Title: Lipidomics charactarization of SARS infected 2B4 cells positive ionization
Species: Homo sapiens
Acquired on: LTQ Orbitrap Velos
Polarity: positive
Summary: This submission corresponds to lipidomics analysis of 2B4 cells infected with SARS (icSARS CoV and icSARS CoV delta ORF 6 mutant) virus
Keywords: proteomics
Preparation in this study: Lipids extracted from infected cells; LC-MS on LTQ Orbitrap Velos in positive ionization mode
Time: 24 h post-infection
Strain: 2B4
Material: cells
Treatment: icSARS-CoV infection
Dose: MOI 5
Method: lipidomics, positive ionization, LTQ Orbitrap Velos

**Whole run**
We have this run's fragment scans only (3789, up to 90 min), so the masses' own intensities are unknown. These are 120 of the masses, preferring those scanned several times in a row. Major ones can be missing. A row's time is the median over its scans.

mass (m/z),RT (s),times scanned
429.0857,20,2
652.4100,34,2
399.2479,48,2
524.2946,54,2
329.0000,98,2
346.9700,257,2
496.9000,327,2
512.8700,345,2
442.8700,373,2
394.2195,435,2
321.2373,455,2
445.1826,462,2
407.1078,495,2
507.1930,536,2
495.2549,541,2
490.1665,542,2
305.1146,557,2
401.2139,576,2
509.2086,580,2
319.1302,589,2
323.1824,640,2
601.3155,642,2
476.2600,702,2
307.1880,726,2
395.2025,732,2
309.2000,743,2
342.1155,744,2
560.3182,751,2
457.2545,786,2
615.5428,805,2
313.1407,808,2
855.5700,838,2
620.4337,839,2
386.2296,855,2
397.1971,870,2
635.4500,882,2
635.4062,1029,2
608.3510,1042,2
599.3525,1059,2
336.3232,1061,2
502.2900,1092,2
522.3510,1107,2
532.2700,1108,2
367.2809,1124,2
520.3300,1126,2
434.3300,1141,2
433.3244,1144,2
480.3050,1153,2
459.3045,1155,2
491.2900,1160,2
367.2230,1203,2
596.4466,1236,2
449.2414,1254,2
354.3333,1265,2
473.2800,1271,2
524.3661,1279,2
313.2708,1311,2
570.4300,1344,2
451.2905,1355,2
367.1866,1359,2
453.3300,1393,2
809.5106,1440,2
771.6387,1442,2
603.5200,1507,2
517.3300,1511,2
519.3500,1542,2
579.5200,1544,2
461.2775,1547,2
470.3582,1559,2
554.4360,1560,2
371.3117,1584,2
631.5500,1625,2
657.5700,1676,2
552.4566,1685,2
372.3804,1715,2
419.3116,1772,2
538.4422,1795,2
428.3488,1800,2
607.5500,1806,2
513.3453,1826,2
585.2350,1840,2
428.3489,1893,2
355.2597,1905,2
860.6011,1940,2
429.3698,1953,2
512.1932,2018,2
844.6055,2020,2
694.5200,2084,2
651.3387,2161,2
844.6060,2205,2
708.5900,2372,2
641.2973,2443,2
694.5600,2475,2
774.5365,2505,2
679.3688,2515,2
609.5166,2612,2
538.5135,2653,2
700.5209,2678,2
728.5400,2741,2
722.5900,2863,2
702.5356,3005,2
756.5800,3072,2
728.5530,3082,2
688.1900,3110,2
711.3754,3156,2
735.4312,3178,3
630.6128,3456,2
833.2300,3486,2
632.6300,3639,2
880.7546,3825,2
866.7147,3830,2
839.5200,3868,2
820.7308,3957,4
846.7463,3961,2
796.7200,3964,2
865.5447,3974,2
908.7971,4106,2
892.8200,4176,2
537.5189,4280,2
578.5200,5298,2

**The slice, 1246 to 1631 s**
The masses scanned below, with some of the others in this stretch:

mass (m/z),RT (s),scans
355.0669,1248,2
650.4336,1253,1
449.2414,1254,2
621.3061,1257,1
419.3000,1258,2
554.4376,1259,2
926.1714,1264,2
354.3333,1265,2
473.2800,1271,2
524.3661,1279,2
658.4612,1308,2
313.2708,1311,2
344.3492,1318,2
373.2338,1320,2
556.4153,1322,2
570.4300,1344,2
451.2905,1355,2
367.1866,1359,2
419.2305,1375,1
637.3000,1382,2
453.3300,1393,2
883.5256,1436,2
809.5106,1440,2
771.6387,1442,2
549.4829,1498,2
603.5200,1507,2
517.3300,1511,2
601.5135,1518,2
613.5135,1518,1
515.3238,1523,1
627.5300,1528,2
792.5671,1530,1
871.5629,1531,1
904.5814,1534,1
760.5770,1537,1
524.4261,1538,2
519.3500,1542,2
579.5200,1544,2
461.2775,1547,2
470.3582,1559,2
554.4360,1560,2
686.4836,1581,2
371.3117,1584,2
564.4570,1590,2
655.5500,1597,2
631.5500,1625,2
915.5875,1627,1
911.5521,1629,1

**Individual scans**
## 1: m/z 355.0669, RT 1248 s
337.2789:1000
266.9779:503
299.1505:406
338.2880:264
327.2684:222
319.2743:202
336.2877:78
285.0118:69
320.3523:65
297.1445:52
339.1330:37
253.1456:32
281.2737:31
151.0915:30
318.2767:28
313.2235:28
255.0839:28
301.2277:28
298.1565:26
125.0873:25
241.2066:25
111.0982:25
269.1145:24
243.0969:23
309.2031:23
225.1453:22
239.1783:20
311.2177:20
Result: Likely siloxane background ion. This scan alone may not settle the call. Confidence 0.93.

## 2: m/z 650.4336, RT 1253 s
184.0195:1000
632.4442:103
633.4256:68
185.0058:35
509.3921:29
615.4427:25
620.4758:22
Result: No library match. Ranked ion formulas (unconfirmed): C33H65NO9P+, score 0.36.

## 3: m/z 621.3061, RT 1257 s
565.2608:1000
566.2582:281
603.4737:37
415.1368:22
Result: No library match. Ranked ion formulas (unconfirmed): C29H49O14+, score 0.23.

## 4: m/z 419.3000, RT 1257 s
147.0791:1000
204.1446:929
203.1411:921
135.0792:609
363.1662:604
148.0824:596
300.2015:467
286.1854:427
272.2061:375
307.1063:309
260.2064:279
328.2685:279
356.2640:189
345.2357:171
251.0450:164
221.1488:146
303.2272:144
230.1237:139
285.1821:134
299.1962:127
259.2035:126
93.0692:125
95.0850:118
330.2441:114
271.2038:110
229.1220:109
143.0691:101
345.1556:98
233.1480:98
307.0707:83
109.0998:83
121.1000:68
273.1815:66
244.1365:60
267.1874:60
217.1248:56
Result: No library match. No formula scored well. Small ions: 143.0691 C7H11O3+, 135.0792 C9H11O+, 109.0998 C8H13+, 95.0850 C7H11+, 93.0692 C7H9+.

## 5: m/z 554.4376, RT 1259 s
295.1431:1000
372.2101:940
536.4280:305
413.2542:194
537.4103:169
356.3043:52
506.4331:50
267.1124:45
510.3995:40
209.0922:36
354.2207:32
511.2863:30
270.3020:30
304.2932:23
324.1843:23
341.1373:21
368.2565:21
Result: Composition C32H60NO6+; not identified further. This scan alone may not settle the call.

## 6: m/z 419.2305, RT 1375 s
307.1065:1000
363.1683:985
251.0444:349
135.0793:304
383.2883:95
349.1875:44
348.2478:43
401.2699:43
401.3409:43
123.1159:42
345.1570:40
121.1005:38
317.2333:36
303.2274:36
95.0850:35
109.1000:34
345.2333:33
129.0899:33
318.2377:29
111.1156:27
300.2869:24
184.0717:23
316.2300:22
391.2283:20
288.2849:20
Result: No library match. No formula scored well. Mass differences fit C4H8 to 363.1683. Small ions: 135.0793 C9H11O+.

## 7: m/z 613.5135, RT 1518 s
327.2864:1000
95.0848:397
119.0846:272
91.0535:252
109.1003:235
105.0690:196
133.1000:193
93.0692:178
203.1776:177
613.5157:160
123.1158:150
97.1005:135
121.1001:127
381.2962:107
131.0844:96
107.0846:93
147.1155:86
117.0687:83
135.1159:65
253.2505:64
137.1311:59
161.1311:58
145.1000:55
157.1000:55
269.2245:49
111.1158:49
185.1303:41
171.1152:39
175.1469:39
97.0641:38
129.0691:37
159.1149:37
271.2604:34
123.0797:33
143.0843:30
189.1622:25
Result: Tentative composition C40H69O4+.

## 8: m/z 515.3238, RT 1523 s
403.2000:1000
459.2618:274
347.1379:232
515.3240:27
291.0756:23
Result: C31H48O4P+; most likely C31H47O4P as [M+H]+. No structure assigned. Confidence 0.85.

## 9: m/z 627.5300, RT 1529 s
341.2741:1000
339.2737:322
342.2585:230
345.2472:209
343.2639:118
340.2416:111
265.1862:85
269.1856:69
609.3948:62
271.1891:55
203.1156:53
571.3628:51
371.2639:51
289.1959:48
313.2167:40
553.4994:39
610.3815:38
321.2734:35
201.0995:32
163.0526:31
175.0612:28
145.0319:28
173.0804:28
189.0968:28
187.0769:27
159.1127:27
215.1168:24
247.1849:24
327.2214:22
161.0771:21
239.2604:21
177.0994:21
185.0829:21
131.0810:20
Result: Composition C41H71O4+; not identified further. This scan alone may not settle the call. Much of the strong signal is not assigned to this ion.

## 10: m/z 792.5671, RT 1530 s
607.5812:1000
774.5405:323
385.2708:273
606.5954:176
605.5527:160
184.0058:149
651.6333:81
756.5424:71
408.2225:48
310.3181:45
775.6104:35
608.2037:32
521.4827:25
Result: Composition C42H83NO10P+; not identified further. This scan alone may not settle the call.

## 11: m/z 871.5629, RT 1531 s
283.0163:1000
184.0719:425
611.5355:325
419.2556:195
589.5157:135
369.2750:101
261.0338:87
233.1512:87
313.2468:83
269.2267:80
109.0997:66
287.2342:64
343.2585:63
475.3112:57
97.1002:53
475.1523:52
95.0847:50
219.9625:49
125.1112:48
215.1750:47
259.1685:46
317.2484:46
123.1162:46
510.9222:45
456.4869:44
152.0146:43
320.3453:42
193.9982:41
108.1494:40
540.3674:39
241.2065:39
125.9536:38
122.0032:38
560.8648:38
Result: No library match. No formula scored well. Small ions: 109.0997 C8H13+, 97.1002 C7H13+.

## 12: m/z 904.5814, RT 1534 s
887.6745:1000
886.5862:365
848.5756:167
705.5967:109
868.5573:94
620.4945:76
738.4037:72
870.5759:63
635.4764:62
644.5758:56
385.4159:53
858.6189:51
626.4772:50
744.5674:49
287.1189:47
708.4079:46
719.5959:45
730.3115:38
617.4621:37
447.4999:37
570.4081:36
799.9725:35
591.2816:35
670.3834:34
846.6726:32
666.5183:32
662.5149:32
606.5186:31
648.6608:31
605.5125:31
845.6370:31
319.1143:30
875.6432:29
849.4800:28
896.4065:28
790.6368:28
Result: Tentative composition C47H87NO13P+. This scan alone may not settle the call.

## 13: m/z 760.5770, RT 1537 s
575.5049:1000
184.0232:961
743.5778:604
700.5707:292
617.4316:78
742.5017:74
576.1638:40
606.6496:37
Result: Tentative composition C42H83NO8P+. Confidence 0.68.

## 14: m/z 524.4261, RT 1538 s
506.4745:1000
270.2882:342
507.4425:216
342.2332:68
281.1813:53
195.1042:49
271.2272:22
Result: Composition C31H58NO5+; not identified further. This scan alone may not settle the call.

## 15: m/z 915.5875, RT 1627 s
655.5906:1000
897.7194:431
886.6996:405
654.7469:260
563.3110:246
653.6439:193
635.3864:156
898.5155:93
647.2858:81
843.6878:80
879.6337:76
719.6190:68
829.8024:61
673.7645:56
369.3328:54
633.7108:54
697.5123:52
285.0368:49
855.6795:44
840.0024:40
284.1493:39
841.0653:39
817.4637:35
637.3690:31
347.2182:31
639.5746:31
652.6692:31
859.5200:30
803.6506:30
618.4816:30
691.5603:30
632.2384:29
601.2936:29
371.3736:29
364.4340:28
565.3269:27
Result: Tentative composition C49H88O13P+. This scan alone may not settle the call.

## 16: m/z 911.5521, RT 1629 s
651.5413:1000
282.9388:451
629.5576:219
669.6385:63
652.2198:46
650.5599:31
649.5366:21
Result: Probably PI 38:3, C47H85O13P, as [M+Na]+. This scan alone may not settle the call. Confidence 0.74.

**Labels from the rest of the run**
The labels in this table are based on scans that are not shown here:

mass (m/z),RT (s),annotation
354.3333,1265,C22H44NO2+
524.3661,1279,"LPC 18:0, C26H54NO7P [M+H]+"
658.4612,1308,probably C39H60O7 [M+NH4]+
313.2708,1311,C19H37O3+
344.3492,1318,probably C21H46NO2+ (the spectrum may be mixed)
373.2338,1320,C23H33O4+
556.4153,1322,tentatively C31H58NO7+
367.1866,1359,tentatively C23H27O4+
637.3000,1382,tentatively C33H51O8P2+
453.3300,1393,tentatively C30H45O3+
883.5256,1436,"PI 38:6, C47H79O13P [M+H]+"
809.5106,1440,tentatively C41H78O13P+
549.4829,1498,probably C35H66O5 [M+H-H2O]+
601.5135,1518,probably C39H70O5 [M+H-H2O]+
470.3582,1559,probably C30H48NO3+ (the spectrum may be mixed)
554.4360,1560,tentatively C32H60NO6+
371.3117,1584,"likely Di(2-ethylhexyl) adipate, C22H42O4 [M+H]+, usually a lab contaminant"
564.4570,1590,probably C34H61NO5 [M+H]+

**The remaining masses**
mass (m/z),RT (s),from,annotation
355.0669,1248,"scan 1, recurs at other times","probably a siloxane background ion (perhaps background, or a peak's tail)"
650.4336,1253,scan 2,no label
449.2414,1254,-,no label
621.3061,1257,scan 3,no label
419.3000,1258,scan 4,no label
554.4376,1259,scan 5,probably C32H60NO6+
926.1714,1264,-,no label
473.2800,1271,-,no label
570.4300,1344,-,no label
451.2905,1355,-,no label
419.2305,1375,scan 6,no label
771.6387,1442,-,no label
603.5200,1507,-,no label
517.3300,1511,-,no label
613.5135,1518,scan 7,tentatively C40H69O4+
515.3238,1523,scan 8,probably C31H47O4P [M+H]+
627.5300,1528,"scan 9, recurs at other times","probably C41H71O4+ (the spectrum may be mixed) (perhaps background, or a peak's tail)"
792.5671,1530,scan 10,probably C42H83NO10P+
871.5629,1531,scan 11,no label
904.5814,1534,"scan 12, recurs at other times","tentatively C47H87NO13P+ (perhaps background, or a peak's tail)"
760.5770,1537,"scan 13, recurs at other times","tentatively C42H83NO8P+ (perhaps background, or a peak's tail)"
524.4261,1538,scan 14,probably C31H58NO5+
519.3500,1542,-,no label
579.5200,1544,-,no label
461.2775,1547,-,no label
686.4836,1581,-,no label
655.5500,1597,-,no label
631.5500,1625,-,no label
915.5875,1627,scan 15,tentatively C49H88O13P+
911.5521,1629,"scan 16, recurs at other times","likely PI 38:3, C47H85O13P [M+Na]+ (perhaps background, or a peak's tail)"